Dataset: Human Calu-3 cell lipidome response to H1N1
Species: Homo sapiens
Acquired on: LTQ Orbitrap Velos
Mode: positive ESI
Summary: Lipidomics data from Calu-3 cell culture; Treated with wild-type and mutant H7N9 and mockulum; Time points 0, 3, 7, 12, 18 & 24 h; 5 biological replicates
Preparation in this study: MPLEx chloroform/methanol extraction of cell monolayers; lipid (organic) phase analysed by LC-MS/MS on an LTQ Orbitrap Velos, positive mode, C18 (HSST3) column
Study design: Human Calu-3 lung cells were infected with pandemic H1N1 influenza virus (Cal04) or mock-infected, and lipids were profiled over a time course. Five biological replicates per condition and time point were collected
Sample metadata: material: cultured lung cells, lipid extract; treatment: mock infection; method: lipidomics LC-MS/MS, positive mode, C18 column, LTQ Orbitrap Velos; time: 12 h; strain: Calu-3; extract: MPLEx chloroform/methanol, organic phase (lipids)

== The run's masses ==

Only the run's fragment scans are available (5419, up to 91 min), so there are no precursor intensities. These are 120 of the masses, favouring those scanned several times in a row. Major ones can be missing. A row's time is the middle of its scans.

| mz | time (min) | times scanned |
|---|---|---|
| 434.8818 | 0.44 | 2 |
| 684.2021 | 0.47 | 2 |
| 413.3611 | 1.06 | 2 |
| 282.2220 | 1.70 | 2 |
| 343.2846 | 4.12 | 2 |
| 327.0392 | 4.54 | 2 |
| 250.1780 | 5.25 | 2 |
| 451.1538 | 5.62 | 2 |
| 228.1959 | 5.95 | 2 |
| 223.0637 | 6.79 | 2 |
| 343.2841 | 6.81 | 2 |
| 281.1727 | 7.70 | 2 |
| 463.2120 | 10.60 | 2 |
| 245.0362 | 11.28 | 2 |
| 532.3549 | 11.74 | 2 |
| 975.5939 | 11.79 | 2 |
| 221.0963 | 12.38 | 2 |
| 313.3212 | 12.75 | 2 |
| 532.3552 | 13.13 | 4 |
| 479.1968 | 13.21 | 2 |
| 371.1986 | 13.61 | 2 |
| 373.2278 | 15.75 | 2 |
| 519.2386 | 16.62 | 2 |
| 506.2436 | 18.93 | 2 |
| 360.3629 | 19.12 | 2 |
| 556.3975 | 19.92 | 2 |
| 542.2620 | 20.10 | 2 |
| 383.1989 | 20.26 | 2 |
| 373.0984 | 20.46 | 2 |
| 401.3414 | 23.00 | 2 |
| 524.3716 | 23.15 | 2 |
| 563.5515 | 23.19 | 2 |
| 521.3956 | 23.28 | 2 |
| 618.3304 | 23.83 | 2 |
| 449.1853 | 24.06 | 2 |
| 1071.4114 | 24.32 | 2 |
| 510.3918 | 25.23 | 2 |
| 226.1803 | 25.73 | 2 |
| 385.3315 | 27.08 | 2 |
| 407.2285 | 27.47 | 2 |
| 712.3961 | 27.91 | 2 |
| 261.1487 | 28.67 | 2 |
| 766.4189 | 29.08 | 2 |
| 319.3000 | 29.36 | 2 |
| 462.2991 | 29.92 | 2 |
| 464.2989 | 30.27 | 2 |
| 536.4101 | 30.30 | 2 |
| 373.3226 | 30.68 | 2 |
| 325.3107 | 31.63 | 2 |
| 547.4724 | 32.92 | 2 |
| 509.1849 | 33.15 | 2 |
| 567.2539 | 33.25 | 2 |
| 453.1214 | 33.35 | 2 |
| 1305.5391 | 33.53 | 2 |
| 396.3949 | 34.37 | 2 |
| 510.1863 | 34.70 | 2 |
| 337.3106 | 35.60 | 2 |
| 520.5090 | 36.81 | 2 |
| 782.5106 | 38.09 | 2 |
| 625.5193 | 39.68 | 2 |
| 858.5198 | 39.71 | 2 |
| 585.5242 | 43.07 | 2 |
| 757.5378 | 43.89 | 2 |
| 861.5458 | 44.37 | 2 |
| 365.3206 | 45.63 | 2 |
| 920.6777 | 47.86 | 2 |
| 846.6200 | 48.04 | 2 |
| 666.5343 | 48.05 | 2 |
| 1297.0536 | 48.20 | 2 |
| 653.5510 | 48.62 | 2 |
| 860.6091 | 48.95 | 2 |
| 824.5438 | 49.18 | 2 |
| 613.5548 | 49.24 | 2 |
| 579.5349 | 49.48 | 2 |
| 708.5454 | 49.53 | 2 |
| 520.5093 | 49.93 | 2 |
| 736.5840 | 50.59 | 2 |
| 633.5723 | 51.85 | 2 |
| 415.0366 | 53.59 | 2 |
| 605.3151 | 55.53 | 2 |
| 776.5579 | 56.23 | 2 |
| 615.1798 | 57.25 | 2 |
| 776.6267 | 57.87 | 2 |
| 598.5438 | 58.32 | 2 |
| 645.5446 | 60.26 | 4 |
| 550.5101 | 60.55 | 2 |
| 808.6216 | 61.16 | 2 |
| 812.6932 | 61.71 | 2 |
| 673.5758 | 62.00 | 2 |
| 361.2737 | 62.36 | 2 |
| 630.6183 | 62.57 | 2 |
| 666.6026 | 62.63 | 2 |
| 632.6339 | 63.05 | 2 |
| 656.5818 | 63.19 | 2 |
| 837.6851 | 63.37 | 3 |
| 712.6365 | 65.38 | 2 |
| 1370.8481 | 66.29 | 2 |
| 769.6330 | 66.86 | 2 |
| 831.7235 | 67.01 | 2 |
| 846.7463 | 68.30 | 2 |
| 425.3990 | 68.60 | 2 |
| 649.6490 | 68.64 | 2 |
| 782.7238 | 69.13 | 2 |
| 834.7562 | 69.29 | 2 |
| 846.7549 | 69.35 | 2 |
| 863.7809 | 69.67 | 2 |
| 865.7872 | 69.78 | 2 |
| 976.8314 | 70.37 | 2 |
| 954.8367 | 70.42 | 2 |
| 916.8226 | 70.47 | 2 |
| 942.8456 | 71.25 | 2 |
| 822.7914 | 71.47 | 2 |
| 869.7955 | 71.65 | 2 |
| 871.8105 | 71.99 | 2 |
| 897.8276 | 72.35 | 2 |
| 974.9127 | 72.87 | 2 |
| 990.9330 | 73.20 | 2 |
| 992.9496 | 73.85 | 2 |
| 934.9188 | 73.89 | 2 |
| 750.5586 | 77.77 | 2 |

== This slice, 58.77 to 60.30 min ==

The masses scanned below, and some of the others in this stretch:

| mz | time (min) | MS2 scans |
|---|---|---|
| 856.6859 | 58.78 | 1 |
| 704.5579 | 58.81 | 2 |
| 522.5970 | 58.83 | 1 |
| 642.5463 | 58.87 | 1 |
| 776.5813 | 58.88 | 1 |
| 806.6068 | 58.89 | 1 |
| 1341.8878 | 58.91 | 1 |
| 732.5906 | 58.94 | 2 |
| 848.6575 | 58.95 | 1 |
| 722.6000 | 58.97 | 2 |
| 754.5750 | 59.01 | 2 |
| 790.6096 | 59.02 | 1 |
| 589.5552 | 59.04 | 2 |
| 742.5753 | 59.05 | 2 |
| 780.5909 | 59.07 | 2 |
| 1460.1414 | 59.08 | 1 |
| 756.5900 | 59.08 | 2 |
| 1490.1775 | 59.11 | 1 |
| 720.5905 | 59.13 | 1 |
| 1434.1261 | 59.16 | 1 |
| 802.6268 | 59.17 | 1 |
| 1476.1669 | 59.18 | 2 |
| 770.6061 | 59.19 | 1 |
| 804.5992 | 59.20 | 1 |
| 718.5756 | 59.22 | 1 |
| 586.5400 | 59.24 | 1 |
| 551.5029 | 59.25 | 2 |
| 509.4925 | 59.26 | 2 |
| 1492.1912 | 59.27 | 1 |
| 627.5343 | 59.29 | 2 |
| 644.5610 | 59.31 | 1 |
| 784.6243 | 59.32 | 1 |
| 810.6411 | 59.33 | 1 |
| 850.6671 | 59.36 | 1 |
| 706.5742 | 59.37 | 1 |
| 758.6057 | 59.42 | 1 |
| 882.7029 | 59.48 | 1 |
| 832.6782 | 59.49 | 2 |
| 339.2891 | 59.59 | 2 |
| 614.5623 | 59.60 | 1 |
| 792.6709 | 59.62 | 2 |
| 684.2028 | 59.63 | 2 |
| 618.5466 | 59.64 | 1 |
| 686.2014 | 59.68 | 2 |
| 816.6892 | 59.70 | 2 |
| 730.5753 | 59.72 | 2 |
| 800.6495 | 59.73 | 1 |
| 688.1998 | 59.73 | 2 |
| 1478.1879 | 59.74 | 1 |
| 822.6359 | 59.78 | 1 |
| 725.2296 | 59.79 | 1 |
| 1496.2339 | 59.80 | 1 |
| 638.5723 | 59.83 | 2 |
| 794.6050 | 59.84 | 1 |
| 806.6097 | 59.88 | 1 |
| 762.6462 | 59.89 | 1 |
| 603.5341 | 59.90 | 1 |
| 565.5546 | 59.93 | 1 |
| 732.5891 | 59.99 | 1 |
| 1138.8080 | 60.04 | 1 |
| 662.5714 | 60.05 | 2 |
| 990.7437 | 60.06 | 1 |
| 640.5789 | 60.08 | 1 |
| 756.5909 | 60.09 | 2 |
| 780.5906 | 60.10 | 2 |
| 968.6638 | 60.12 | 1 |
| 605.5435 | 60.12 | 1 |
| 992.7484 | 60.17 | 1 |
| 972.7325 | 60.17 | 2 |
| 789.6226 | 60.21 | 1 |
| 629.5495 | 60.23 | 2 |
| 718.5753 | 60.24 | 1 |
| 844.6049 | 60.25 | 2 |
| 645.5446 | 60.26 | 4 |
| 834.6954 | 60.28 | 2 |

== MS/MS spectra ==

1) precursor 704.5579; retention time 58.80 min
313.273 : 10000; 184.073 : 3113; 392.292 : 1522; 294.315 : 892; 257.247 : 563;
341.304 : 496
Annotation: A weak lead: PE O-34:1, C39H78NO7P, [M+H]+.
Peak formulas, by exact mass:
- 392.292: C20H43NO4P+
- 341.304: C21H41O3+
- 313.273: C19H37O3+
- 294.315: C20H40N+
- 257.247: C16H33O2+
- 184.073: C5H15NO4P+

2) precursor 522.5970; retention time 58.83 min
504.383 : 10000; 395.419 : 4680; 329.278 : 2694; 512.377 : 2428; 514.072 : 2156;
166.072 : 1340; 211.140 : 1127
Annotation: Best ion formula, uncertain: C36H76N+.

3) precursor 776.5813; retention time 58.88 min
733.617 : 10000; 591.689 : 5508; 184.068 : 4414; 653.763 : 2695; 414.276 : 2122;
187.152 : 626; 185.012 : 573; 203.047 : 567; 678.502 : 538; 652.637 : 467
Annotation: Composition C42H83NO9P+; not identified further. A better scan would help confirm this. Some main peaks are unassigned, so the spectrum may be mixed.

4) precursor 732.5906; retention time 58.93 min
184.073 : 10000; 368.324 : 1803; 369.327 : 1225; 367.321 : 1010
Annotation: Level 3: PC O-33:1 | C41H82NO7P | [M+H]+. Only the total of carbons and double bonds is known.
Peak formulas, by exact mass:
- 367.321: C23H43O3+
- 184.073: C5H15NO4P+

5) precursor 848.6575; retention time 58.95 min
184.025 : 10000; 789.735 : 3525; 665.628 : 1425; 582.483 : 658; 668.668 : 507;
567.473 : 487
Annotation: Best ion formula, uncertain: C48H91NNaO9+. A better scan would help confirm this.

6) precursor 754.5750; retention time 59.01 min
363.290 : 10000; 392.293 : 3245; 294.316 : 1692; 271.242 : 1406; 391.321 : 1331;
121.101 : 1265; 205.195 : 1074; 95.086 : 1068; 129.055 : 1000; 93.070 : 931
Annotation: Comes out with scan 4, and the two masses fit one molecule, C41H82NO7P, as [M+H]+ there and [M+Na]+ here. Without that clue: Composition C43H81NO7P+; not identified further. Likely class: Glycerophospholipids.
Peak formulas, by exact mass:
- 392.293: C20H43NO4P+
- 391.321: C25H43O3+
- 363.290: C23H39O3+
- 294.316: C20H40N+
- 271.242: C20H31+
- 205.195: C15H25+
- 129.055: C6H9O3+
- 121.101: C9H13+
- 95.086: C7H11+
- 93.070: C7H9+

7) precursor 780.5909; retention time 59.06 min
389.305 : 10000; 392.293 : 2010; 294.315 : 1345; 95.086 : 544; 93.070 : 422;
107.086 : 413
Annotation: Composition C45H83NO7P+; not identified further.
Peak formulas, by exact mass:
- 389.305: C25H41O3+
- 294.315: C20H40N+
- 107.086: C8H11+
- 95.086: C7H11+
- 93.070: C7H9+

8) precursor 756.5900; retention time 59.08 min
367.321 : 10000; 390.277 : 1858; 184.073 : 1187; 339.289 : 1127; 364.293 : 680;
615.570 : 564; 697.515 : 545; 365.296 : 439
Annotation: Composition C43H83NO7P+; not identified further. Likely class: Glycerophospholipids.
Peak formulas, by exact mass:
- 697.515: C40H74O7P+ (loss of C3H9N)
- 615.570: C41H75O3+
- 390.277: C20H41NO4P+
- 367.321: C23H43O3+
- 339.289: C21H39O3+
- 184.073: C5H15NO4P+

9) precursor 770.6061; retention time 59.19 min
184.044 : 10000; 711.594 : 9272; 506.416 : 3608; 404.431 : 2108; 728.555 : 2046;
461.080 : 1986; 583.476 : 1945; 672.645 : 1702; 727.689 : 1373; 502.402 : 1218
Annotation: Best ion formula, uncertain: C44H85NO7P+.

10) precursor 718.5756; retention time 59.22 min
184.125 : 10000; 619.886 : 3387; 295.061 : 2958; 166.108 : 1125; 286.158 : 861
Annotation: A weak lead: PC O-32:1, C40H80NO7P, [M+H]+.
Peak formulas, by exact mass:
- 166.108: C6H16NO4+

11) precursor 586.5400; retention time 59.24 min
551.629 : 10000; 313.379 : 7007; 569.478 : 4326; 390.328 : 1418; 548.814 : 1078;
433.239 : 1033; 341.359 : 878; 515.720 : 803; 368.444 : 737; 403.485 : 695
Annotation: Composition C35H72NO5+; not identified further. A better scan would help confirm this. Some main peaks are unassigned, so the spectrum may be mixed.

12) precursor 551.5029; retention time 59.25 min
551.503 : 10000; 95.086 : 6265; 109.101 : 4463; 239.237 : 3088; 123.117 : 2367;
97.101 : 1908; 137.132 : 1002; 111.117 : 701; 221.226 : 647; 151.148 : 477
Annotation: Composition C35H67O4+; not identified further.
Peak formulas, by exact mass:
- 551.503: C35H67O4+ precursor
- 239.237: C16H31O+
- 221.226: C16H29+
- 151.148: C11H19+
- 137.132: C10H17+
- 123.117: C9H15+
- 111.117: C8H15+
- 109.101: C8H13+
- 97.101: C7H13+
- 95.086: C7H11+

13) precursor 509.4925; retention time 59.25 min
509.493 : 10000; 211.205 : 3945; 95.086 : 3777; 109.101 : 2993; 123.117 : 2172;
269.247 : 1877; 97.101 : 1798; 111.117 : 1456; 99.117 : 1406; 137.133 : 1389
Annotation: Best ion formula, uncertain: C33H65O3+.
Peak formulas, by exact mass:
- 509.493: C33H65O3+ precursor
- 269.247: C17H33O2+
- 211.205: C14H27O+
- 137.133: C10H17+
- 123.117: C9H15+
- 111.117: C8H15+
- 109.101: C8H13+
- 99.117: C7H15+
- 97.101: C7H13+
- 95.086: C7H11+

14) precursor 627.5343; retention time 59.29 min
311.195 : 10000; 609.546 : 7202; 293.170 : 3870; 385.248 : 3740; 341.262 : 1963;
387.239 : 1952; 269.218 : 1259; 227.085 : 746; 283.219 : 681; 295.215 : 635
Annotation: Composition C41H71O4+; not identified further. A better scan would help confirm this. Some main peaks are unassigned, so the spectrum may be mixed.

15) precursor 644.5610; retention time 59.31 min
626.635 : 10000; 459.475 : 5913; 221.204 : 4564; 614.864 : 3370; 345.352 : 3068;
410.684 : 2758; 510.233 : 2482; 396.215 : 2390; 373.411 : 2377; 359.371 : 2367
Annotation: Best ion formula, uncertain: C41H74NO4+. A better scan would help confirm this.

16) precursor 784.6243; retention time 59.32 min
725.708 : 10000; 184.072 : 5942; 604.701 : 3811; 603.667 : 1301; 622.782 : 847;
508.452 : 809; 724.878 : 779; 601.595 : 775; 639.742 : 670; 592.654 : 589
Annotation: Formula only (level 4): ion C45H87NO7P+; adduct uncertain.
Peak formulas, by exact mass:
- 508.452: C28H63NO4P+
- 184.072: C5H15NO4P+

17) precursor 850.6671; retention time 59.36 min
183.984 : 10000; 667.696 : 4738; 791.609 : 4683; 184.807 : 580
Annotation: Best ion formula, uncertain: C50H93NO7P+. A better scan would help confirm this.

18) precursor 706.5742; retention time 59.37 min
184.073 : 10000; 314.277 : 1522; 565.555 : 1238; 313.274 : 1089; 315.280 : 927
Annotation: Composition C39H81NO7P+; not identified further. Likely class: Glycerophospholipids.
Peak formulas, by exact mass:
- 565.555: C37H73O3+
- 313.274: C19H37O3+
- 184.073: C5H15NO4P+

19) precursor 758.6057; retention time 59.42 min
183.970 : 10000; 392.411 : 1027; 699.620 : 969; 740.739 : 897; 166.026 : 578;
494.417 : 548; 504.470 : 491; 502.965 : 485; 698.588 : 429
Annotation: Best ion formula, uncertain: C43H85NO7P+. A better scan would help confirm this. Some main peaks are unassigned, so the spectrum may be mixed.

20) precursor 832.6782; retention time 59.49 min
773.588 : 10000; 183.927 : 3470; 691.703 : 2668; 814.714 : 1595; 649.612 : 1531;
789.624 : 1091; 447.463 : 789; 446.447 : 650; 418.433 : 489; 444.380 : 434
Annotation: Composition C47H95NO8P+; not identified further. A better scan would help confirm this.

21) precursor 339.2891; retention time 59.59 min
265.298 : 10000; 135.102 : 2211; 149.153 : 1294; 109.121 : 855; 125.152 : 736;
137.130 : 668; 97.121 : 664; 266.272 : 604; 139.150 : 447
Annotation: Composition C21H39O3+; not identified further. A better scan would help confirm this.

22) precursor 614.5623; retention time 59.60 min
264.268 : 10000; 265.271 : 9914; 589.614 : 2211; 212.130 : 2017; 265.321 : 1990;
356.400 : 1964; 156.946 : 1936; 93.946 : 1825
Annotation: Best ion formula, uncertain: C37H74NO5+. What was isolated is the M+2 isotope of that ion.

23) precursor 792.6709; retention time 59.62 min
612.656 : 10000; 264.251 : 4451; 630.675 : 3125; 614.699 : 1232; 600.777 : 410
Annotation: Likely the lipid HexCer 42:2;O2 (C48H91NO8, [M+H-H2O]+). A better scan would help confirm this.

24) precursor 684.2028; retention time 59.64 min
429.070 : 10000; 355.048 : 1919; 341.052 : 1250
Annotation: Likely siloxane background ion. A better scan would help confirm this.

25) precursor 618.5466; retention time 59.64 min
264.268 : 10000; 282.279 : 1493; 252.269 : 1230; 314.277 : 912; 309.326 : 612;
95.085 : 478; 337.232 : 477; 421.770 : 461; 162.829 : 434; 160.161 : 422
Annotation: Best ion formula, uncertain: C39H72NO4+. A better scan would help confirm this.
Peak formulas, by exact mass:
- 282.279: C18H36NO+
- 264.268: C18H34N+
- 252.269: C17H34N+
- 95.085: C7H11+

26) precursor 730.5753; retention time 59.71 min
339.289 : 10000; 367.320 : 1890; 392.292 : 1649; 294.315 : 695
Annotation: Composition C41H81NO7P+; not identified further. Likely class: Glycerophospholipids.
Peak formulas, by exact mass:
- 392.292: C20H43NO4P+
- 367.320: C23H43O3+
- 339.289: C21H39O3+
- 294.315: C20H40N+

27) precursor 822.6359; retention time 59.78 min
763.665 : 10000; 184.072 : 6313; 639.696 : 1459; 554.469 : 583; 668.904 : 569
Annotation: Level 3: PC O-40:5 | C48H88NO7P | [M+H]+.
Peak formulas, by exact mass:
- 554.469: C33H65NO3P+

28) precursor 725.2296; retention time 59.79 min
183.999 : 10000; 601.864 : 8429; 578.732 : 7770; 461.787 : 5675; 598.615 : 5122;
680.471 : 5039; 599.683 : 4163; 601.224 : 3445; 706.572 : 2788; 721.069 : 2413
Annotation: Best ion formula, uncertain: C33H41O18+. A better scan would help confirm this.

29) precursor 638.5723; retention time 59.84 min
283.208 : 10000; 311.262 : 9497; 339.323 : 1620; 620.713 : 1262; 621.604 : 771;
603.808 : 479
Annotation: Best ion formula, uncertain: C39H76NO5+.

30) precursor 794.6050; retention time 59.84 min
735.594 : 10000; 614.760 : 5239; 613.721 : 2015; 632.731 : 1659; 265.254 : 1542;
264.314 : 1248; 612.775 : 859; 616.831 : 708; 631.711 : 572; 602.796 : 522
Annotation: A weak lead: PC O-36:2, C44H86NO7P, [M+Na]+. A better scan would help confirm this.
Peak formulas, by exact mass:
- 735.594: C44H82NO5P+•
- 265.254: C18H33O+

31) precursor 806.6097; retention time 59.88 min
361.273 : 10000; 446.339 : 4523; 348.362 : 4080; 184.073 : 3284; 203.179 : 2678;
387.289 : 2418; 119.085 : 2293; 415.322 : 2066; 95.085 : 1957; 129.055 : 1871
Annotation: Composition C47H85NO7P+; not identified further.
Peak formulas, by exact mass:
- 446.339: C24H49NO4P+
- 415.322: C27H43O3+
- 387.289: C25H39O3+
- 361.273: C23H37O3+
- 348.362: C24H46N+
- 203.179: C15H23+
- 184.073: C5H15NO4P+
- 129.055: C6H9O3+
- 119.085: C9H11+
- 95.085: C7H11+

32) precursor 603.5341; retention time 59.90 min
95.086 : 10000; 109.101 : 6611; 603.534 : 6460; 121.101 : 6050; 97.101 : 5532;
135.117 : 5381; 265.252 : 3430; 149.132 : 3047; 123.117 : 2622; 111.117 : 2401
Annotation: Likely formula C39H72O5 ([M+H-H2O]+, ion C39H71O4+). Likely class: Glycerolipids.
Peak formulas, by exact mass:
- 603.534: C39H71O4+ precursor
- 265.252: C18H33O+
- 149.132: C11H17+
- 135.117: C10H15+
- 123.117: C9H15+
- 121.101: C9H13+
- 111.117: C8H15+
- 109.101: C8H13+
- 97.101: C7H13+
- 95.086: C7H11+

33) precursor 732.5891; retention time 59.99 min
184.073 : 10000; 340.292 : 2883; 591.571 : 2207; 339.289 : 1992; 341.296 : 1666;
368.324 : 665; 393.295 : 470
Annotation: Best ion formula, uncertain: C41H83NO7P+. Likely class: Glycerophospholipids.
Peak formulas, by exact mass:
- 591.571: C39H75O3+
- 339.289: C21H39O3+
- 184.073: C5H15NO4P+

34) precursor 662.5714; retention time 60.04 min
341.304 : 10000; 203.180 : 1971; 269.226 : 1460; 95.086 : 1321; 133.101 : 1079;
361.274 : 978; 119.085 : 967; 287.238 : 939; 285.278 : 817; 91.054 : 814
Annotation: Level 3: C41H72O5 | [M+NH4]+ | DG 18:0_20:4 or isomer. Chain lengths come from the fragments; sn-positions and double-bond positions are open.
Peak formulas, by exact mass:
- 361.274: C23H37O3+
- 341.304: C21H41O3+
- 287.238: C20H31O+
- 285.278: C18H37O2+
- 269.226: C20H29+
- 203.180: C15H23+
- 133.101: C10H13+
- 119.085: C9H11+
- 95.086: C7H11+
- 91.054: C7H7+

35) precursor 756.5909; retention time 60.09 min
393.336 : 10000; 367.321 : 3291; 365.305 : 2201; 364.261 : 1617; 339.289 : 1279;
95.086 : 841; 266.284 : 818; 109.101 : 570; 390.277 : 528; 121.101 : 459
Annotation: Composition C43H83NO7P+; not identified further.
Peak formulas, by exact mass:
- 393.336: C25H45O3+
- 390.277: C20H41NO4P+
- 367.321: C23H43O3+
- 365.305: C23H41O3+
- 364.261: C18H39NO4P+
- 339.289: C21H39O3+
- 266.284: C18H36N+
- 121.101: C9H13+
- 109.101: C8H13+
- 95.086: C7H11+

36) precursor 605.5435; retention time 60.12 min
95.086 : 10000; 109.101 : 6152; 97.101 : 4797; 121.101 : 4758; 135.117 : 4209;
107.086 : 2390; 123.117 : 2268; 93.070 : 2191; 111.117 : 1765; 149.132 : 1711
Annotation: Low-mass fragments fit 149.132 C11H17+, 135.117 C10H15+, 123.117 C9H15+, 121.101 C9H13+, 111.117 C8H15+, 109.101 C8H13+, 107.086 C8H11+, 97.101 C7H13+, 95.086 C7H11+, 93.070 C7H9+.

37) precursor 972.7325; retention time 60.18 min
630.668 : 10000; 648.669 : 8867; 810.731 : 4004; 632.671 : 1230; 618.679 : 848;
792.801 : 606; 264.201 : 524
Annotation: Best ion formula, uncertain: C54H102NO13+. This ion alone may not settle the call.

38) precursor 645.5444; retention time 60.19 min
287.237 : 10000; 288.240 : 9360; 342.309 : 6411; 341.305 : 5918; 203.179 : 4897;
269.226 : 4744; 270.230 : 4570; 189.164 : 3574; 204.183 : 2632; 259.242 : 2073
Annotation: Likely formula C41H72O5 ([M+H]+, ion C41H73O5+). Likely class: Glycerolipids.
Peak formulas, by exact mass:
- 341.305: C21H41O3+
- 287.237: C20H31O+
- 269.226: C20H29+
- 259.242: C19H31+
- 203.179: C15H23+
- 189.164: C14H21+

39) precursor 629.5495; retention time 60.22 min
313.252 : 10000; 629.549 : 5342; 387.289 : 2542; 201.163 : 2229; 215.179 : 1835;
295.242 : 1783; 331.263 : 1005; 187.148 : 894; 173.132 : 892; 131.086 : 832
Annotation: Composition C41H73O4+; not identified further. Likely class: Glycerolipids.
Peak formulas, by exact mass:
- 629.549: C41H73O4+ precursor
- 387.289: C25H39O3+
- 331.263: C22H35O2+
- 313.252: C22H33O+
- 295.242: C22H31+
- 215.179: C16H23+
- 201.163: C15H21+
- 187.148: C14H19+
- 173.132: C13H17+
- 131.086: C10H11+

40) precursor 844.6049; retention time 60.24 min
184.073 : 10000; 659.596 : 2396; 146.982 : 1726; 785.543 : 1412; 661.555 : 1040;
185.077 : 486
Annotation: Best ion formula, uncertain: C46H87NO10P+.
Peak formulas, by exact mass:
- 659.596: C43H79O4+
- 184.073: C5H15NO4P+

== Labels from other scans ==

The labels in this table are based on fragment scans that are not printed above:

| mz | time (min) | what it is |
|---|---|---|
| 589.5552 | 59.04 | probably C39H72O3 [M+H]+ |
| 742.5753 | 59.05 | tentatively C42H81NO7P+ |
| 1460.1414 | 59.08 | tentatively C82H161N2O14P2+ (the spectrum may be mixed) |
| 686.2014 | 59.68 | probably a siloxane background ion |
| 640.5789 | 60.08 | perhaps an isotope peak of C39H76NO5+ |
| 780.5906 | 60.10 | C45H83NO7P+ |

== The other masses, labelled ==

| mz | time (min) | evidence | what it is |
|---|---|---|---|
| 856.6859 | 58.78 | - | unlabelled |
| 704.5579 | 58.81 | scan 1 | tentatively PE O-34:1, C39H78NO7P [M+H]+ |
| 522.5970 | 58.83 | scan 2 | tentatively C36H76N+ |
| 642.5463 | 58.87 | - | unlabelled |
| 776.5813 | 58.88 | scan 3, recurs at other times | probably C42H83NO9P+ (the spectrum may be mixed) (perhaps background, or a peak's tail) |
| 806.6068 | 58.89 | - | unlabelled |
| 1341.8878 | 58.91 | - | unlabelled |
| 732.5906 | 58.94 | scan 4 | PC O-33:1, C41H82NO7P [M+H]+ |
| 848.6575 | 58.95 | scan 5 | tentatively C48H91NNaO9+ |
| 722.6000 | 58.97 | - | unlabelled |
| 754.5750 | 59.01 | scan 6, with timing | C43H81NO7P+, though it may just be [M+Na]+ of the molecule that gives 732.5906 (PC O-33:1) |
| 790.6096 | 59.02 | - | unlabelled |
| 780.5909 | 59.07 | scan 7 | C45H83NO7P+ |
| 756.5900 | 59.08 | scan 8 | C43H83NO7P+ |
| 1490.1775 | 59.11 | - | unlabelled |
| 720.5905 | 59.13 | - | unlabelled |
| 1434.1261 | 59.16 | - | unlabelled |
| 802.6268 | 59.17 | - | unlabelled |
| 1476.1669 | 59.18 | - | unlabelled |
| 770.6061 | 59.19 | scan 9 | tentatively C44H85NO7P+ |
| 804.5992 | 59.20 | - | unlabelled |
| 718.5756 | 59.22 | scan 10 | tentatively PC O-32:1, C40H80NO7P [M+H]+ |
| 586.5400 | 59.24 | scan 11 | probably C35H72NO5+ (the spectrum may be mixed) |
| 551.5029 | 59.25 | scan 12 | C35H67O4+ |
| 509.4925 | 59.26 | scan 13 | tentatively C33H65O3+ |
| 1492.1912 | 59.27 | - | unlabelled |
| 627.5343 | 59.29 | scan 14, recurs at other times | probably C41H71O4+ (the spectrum may be mixed) (perhaps background, or a peak's tail) |
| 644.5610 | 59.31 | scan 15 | tentatively C41H74NO4+ |
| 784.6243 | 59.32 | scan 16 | C45H87NO7P+ |
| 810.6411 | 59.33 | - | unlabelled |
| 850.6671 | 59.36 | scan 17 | tentatively C50H93NO7P+ |
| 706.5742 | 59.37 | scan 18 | C39H81NO7P+ |
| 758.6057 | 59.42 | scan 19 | tentatively C43H85NO7P+ (the spectrum may be mixed) |
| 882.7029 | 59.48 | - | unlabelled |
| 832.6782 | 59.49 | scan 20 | probably C47H95NO8P+ |
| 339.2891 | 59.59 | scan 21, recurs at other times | probably C21H39O3+ (perhaps background, or a peak's tail) |
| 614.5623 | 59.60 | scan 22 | perhaps an isotope peak of C37H74NO5+ |
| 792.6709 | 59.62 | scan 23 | likely HexCer 42:2;O2, C48H91NO8 [M+H-H2O]+ |
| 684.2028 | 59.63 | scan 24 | probably a siloxane background ion |
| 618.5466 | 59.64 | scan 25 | tentatively C39H72NO4+ |
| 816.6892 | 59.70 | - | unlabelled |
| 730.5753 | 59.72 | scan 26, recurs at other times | C41H81NO7P+ (perhaps background, or a peak's tail) |
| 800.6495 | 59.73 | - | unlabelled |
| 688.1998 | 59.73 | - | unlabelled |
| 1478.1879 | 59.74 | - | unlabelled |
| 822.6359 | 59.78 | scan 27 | PC O-40:5, C48H88NO7P [M+H]+ |
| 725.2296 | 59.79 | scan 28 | tentatively C33H41O18+ |
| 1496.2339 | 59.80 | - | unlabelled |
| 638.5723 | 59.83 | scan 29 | tentatively C39H76NO5+ |
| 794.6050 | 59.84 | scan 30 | tentatively PC O-36:2, C44H86NO7P [M+Na]+ |
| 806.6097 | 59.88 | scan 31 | C47H85NO7P+ |
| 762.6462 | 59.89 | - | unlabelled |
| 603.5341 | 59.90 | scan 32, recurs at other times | probably C39H72O5 [M+H-H2O]+ (perhaps background, or a peak's tail) |
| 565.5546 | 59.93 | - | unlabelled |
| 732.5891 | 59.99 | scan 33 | tentatively C41H83NO7P+ |
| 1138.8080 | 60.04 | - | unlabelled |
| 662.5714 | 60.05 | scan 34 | tentatively DG 18:0_20:4 or an isomer, C41H72O5 [M+NH4]+ |
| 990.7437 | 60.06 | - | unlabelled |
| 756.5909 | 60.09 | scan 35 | C43H83NO7P+ |
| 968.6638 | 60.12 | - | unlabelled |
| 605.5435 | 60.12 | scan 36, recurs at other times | unlabelled (perhaps background, or a peak's tail) |
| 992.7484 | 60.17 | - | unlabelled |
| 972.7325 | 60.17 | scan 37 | tentatively C54H102NO13+ |
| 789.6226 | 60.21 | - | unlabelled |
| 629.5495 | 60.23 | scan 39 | C41H73O4+ |
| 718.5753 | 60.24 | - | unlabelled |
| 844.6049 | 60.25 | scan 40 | tentatively C46H87NO10P+ |
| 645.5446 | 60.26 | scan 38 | probably C41H72O5 [M+H]+ |
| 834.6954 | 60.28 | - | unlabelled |